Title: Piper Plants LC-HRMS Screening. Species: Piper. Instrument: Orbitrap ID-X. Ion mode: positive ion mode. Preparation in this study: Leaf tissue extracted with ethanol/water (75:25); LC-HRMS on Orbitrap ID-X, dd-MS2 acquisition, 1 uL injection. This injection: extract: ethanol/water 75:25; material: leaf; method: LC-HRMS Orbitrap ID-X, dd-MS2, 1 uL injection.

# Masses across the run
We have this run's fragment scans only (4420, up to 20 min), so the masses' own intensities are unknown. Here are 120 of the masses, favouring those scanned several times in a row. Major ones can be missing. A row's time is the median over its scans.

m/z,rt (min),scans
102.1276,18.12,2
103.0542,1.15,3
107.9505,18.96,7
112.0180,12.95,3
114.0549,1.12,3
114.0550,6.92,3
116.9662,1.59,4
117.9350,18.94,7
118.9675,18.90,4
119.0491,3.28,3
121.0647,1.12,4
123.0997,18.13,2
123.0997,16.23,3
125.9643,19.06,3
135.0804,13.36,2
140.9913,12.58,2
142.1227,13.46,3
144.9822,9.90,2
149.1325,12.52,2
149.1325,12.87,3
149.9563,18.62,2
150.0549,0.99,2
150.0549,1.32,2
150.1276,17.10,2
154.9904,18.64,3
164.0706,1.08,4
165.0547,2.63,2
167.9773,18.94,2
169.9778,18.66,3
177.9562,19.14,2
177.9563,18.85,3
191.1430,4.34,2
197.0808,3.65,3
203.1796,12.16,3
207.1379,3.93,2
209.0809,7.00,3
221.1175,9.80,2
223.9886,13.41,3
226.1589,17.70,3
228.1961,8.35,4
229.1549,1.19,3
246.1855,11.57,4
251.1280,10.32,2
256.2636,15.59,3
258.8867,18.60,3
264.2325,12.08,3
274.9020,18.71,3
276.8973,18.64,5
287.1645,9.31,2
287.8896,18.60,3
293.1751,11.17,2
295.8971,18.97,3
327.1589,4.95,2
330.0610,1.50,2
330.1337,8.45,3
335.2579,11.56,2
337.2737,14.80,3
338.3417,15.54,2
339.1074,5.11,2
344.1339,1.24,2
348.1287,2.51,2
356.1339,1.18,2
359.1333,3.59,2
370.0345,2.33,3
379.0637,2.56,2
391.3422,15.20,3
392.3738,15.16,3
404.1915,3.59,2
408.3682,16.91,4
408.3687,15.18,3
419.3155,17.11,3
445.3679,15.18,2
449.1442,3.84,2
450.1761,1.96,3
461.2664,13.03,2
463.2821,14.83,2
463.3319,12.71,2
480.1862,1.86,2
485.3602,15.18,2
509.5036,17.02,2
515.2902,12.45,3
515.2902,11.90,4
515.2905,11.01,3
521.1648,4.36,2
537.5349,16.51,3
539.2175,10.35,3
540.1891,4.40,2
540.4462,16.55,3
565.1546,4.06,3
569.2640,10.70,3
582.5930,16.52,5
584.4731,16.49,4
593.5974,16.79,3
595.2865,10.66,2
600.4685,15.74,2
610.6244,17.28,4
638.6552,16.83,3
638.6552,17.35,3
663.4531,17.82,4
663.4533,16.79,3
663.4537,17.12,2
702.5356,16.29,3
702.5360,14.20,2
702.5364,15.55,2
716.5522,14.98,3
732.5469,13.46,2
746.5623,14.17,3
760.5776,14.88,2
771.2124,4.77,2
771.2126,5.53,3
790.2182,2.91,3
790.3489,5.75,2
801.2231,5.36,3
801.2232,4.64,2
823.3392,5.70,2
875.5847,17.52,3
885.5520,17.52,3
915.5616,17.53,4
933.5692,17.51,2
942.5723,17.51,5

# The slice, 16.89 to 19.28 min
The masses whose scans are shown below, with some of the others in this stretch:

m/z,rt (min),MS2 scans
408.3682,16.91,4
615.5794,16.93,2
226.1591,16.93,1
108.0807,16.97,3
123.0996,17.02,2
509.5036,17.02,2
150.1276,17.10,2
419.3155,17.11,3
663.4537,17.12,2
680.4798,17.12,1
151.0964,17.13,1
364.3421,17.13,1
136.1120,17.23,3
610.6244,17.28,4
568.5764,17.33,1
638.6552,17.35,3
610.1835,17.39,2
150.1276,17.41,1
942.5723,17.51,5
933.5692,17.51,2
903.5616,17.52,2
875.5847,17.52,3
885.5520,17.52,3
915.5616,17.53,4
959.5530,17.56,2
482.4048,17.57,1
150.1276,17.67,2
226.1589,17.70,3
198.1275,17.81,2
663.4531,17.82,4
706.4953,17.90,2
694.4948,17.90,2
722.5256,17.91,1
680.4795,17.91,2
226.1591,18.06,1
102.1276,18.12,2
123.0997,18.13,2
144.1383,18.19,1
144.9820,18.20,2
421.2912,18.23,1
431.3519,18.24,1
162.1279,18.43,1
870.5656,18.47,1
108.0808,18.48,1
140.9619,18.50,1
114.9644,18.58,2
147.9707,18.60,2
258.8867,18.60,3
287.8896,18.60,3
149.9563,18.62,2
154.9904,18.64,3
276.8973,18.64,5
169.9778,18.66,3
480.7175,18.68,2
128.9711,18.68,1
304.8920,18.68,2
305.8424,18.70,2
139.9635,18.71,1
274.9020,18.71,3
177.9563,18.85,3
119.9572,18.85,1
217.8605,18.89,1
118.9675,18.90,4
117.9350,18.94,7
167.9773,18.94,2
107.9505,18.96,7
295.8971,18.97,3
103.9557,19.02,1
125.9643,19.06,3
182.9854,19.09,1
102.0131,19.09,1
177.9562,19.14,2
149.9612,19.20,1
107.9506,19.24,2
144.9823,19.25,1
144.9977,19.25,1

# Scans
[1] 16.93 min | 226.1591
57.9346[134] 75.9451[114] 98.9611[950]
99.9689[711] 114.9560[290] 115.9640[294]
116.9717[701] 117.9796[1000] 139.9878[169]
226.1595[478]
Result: Best ion formula, uncertain: C16H20N+. This spectrum alone may not be enough to confirm it. Some main peaks are unassigned, so the spectrum may be mixed.

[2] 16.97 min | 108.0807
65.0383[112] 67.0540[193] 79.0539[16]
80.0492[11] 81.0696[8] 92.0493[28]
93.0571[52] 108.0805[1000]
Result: Composition C7H10N+; not identified further. Likely class: Pyridines and derivatives.
Annotated peaks: 108.0805: precursor; 93.0571: C6H7N+•; 92.0493: C6H6N+ (loss of CH4); 81.0696: C6H9+ (loss of HCN); 80.0492: C5H6N+ (loss of C2H4); 79.0539: C6H7+ (loss of CH3N); 67.0540: C5H7+ (loss of C2H3N); 65.0383: C5H5+ (loss of C2H5N)

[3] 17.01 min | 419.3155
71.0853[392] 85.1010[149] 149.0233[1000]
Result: Formula C26H42O4 ([M+H]+), rings plus double bonds: 6. No structure assigned.
Annotated peaks: 149.0233: C8H5O3+; 85.1010: C6H13+; 71.0853: C5H11+

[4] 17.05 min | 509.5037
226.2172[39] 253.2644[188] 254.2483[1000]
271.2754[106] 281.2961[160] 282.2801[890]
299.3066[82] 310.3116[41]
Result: Likely formula C32H64N2O2 ([M+H]+, ion C32H65N2O2+). Likely class: Fatty Acyls.
Annotated peaks: 254.2483: C16H32NO+; 253.2644: C16H33N2+
Structure candidates for C32H64N2O2 [M+H]+, most likely first: N-[2-(tetradecanoylamino)ethyl]hexadecanamide, CCCCCCCCCCCCCCCC(=O)NCCNC(=O)CCCCCCCCCCCCC, p=0.50; something else, p=0.50

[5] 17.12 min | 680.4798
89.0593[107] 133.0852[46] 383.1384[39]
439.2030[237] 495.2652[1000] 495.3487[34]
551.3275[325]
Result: [M+NH4]+ of C42H63O4P; best candidate, uncertain: Tris(2,4-di-tert-butylphenyl)phosphate, CC(C)(C)c1ccc(OP(=O)(Oc2ccc(C(C)(C)C)cc2C(C)(C)C)Oc2ccc(C(C)(C)C)cc2C(C)(C)C)c(C(C)(C)C)c1.
Annotated peaks: 551.3275: C34H48O4P+; 495.2652: C30H40O4P+; 439.2030: C26H32O4P+
Structure candidates for C42H63O4P [M+NH4]+, most likely first: Tris(2,4-di-tert-butylphenyl)phosphate, CC(C)(C)c1ccc(OP(=O)(Oc2ccc(C(C)(C)C)cc2C(C)(C)C)Oc2ccc(C(C)(C)C)cc2C(C)(C)C)c(C(C)(C)C)c1, p=0.61; something else, p=0.39

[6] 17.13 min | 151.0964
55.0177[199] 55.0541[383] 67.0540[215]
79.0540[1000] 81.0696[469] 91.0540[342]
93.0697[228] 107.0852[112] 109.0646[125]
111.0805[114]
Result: Likely formula C6H14O4 ([M+H]+, ion C6H15O4+).
Annotated peaks: 79.0540: C6H7+; 67.0540: C5H7+; 55.0541: C4H7+; 55.0177: C3H3O+

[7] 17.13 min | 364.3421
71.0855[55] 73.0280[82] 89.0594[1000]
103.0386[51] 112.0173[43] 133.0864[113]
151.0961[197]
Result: Tentatively 2-[2-(2-tetradecoxyethoxy)ethoxy]ethanol, CCCCCCCCCCCCCCOCCOCCOCCO or a related isomer (C20H42O4, [M+NH4]+). Likely class: Organooxygen compounds.
Annotated peaks: 151.0961: C6H15O4+; 103.0386: C4H7O3+; 73.0280: C3H5O2+; 71.0855: C5H11+
Structure candidates for C20H42O4 [M+NH4]+, most likely first: 2-[2-(2-tetradecoxyethoxy)ethoxy]ethanol, CCCCCCCCCCCCCCOCCOCCOCCO, p=0.42; something else, p=0.58

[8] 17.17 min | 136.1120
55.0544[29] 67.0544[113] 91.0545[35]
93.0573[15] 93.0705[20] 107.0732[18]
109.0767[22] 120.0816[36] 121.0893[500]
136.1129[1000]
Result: Best ion formula, uncertain: C9H14N+. This spectrum alone may not be enough to confirm it.
Annotated peaks: 136.1129: precursor; 121.0893: C8H11N+•; 93.0705: C7H9+ (loss of C2H5N); 91.0545: C7H7+ (loss of C2H7N); 67.0544: C5H7+ (loss of C4H7N); 55.0544: C4H7+ (loss of C5H7N)

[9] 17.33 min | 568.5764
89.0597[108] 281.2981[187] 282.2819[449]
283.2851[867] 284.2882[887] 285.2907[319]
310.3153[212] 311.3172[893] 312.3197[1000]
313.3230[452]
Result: By mass alone: 89.0597 C4H9O2+. No confident formula. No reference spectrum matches.

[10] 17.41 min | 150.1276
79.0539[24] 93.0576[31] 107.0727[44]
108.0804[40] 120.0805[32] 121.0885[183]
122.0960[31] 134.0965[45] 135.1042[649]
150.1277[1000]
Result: Composition C10H16N+; not identified further.
Annotated peaks: 150.1277: precursor; 135.1042: C9H13N+•; 134.0965: C9H12N+ (loss of CH4); 122.0960: C8H12N+ (loss of C2H4); 121.0885: C8H11N+•; 120.0805: C8H10N+ (loss of C2H6); 108.0804: C7H10N+ (loss of C3H6)

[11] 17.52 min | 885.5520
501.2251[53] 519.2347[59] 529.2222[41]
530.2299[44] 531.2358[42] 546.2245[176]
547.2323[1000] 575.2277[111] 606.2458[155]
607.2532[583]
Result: Tentatively Pheophytin-b, C=Cc1c(C)c2cc3nc(c4c5[nH]c(cc6nc(cc1[nH]2)C(C=O)=C6CC)c(C)c5C(=O)C4C(=O)OC)C(CCC(=O)OCC=C(C)CCCC(C)CCCC(C)CCCC(C)C)C3C or a related isomer (C55H72N4O6, [M+H]+).
Annotated peaks: 607.2532: C35H35N4O6+; 606.2458: C35H34N4O6+•; 575.2277: C34H31N4O5+; 547.2323: C33H31N4O4+; 529.2222: C33H29N4O3+; 501.2251: C31H33O6+

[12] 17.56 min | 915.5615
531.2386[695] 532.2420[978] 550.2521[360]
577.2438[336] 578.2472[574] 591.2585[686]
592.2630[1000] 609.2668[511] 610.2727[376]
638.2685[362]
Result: Best ion formula, uncertain: C56H75N4O7+.
Annotated peaks: 610.2727: C41H38O5+•; 591.2585: C35H35N4O5+; 577.2438: C34H33N4O5+; 550.2521: C30H36N3O7+; 532.2420: C30H34N3O6+

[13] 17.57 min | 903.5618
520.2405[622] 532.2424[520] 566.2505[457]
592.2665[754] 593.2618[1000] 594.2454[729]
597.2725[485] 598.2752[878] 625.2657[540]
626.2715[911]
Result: Best ion formula, uncertain: C55H75N4O7+.
Annotated peaks: 626.2715: C35H38N4O7+•; 625.2657: C35H37N4O7+; 598.2752: C34H38N4O6+•; 597.2725: C36H39NO7+•; 593.2618: C36H37N2O6+; 532.2424: C30H34N3O6+

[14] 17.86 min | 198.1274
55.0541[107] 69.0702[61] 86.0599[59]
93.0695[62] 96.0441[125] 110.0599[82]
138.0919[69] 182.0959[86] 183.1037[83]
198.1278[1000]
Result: Best ion formula, uncertain: C14H16N+.
Annotated peaks: 198.1278: precursor; 183.1037: C13H13N+•; 182.0959: C13H12N+ (loss of CH4); 93.0695: C7H9+; 69.0702: C5H9+; 55.0541: C4H7+

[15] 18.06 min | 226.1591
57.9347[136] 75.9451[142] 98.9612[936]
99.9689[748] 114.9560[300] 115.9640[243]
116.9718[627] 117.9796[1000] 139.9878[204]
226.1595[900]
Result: No confident formula. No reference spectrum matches.

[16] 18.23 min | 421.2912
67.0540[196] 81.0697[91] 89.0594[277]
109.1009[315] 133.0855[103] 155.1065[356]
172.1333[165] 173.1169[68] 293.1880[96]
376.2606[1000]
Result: By mass alone: 173.1169 C9H17O3+, 172.1333 C9H18NO2+, 155.1065 C9H15O2+, 133.0855 C6H13O3+, 109.1009 C8H13+, 89.0594 C4H9O2+, 81.0697 C6H9+, 67.0540 C5H7+. Often a marker: 89.0594 (polyethylene glycol unit); isomers are possible. No confident formula. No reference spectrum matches.

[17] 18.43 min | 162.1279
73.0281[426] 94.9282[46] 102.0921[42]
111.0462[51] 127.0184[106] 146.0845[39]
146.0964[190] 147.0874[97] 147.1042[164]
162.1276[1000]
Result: Best ion formula, uncertain: C11H16N+.

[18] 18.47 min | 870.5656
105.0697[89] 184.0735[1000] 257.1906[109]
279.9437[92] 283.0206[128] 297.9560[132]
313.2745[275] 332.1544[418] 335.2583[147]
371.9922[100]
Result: Likely the lipid PC 42:10;O (C50H80NO9P, [M+H]+).
Annotated peaks: 335.2583: C21H35O3+; 283.0206: C8H12O9P+; 184.0735: C5H15NO4P+; 105.0697: C8H9+

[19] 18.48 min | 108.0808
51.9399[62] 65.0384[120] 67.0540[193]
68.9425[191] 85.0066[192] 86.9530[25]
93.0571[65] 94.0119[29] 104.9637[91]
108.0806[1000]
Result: Composition C7H10N+; not identified further.

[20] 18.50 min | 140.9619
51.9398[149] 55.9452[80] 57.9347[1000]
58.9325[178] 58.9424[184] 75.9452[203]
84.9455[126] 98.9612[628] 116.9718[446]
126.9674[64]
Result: Reads as inorganic or metal-containing ion.

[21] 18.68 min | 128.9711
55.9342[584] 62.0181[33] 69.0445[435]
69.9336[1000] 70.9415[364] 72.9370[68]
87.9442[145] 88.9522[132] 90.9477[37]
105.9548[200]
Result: Reads as inorganic or metal-containing ion.

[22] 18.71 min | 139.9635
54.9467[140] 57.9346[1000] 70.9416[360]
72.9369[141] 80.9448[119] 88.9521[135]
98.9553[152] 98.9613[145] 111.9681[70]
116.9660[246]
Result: Reads as inorganic or metal-containing ion.

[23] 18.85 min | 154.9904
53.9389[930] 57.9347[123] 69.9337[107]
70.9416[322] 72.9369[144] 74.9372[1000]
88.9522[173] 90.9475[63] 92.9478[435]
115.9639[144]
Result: Reads as inorganic or metal-containing ion.

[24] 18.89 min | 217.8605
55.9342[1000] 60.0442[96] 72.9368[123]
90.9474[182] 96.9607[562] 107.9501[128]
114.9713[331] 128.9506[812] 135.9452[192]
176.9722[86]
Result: Reads as inorganic or metal-containing ion.

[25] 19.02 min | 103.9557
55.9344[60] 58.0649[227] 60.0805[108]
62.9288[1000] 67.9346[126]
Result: Mass differences fit 2 H2O to 67.9346. No confident formula. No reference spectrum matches.

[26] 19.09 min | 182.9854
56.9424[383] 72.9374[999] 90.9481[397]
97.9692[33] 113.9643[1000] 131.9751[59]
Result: Reads as inorganic or metal-containing ion.

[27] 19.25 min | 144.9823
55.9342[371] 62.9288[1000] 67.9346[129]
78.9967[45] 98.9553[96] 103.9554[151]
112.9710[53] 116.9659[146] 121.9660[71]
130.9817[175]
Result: Reads as inorganic or metal-containing ion.

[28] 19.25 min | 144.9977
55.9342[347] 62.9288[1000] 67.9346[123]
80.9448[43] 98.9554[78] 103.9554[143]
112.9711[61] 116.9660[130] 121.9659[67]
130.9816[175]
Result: Reads as inorganic or metal-containing ion.

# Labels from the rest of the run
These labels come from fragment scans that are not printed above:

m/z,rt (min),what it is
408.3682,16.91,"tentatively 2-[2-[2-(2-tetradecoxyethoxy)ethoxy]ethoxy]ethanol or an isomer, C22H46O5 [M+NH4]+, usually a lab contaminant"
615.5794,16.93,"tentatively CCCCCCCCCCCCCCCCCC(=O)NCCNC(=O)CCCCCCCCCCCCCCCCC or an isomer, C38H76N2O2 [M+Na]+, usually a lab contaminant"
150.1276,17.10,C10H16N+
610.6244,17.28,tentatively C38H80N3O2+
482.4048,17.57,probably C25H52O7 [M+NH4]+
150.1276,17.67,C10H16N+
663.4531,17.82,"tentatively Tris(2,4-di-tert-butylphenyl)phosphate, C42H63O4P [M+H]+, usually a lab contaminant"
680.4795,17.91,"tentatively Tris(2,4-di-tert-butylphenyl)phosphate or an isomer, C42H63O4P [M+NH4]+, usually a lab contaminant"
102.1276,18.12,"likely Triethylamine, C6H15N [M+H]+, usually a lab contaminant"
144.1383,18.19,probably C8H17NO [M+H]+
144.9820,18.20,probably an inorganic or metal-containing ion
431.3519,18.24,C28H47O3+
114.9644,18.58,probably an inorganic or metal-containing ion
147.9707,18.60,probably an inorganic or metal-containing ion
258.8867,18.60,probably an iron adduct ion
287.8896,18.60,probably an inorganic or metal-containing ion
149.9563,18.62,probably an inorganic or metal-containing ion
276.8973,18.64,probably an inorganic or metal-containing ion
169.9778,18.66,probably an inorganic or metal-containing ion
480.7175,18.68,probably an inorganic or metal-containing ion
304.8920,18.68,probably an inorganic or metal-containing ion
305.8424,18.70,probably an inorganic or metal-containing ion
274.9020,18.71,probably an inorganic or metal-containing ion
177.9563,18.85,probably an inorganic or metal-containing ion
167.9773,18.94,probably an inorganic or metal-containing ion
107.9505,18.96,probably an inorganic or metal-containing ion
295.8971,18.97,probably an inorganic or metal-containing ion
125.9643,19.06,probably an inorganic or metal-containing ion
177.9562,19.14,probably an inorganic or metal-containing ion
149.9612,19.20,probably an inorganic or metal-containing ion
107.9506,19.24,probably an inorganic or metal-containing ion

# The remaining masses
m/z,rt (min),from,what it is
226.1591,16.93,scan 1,tentatively C16H20N+ (the spectrum may be mixed)
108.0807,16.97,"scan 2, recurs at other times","C7H10N+ (perhaps background, or a peak's tail)"
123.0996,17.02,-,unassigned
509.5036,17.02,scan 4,probably C32H64N2O2 [M+H]+
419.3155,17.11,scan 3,probably C26H42O4 [M+H]+
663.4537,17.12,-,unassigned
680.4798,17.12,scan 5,"tentatively Tris(2,4-di-tert-butylphenyl)phosphate, C42H63O4P [M+NH4]+, usually a lab contaminant"
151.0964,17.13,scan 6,probably C6H14O4 [M+H]+
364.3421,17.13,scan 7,"tentatively 2-[2-(2-tetradecoxyethoxy)ethoxy]ethanol or an isomer, C20H42O4 [M+NH4]+, usually a lab contaminant"
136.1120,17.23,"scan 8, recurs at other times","tentatively C9H14N+ (perhaps background, or a peak's tail)"
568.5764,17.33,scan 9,unassigned
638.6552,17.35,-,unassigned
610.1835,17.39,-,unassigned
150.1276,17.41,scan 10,C10H16N+
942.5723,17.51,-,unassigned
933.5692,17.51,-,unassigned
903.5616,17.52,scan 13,tentatively C55H75N4O7+
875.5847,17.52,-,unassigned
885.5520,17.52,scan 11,"tentatively Pheophytin-b or an isomer, C55H72N4O6 [M+H]+"
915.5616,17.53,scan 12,tentatively C56H75N4O7+
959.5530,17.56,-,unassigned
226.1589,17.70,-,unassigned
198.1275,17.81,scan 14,tentatively C14H16N+
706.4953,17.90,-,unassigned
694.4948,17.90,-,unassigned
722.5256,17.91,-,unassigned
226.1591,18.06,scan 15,unassigned
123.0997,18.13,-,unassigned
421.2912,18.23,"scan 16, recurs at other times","unassigned (perhaps background, or a peak's tail)"
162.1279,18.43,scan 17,tentatively C11H16N+
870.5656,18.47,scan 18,"likely PC 42:10;O, C50H80NO9P [M+H]+"
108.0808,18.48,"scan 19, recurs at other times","probably C7H10N+ (perhaps background, or a peak's tail)"
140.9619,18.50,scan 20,probably an inorganic or metal-containing ion
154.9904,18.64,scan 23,probably an inorganic or metal-containing ion
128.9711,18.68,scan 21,probably an inorganic or metal-containing ion
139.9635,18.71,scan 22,probably an inorganic or metal-containing ion
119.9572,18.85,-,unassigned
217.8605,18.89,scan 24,probably an inorganic or metal-containing ion
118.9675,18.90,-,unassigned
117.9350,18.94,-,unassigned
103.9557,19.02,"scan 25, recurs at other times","unassigned (perhaps background, or a peak's tail)"
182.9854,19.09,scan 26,probably an inorganic or metal-containing ion
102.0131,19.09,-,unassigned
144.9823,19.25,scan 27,probably an inorganic or metal-containing ion
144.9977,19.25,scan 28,probably an inorganic or metal-containing ion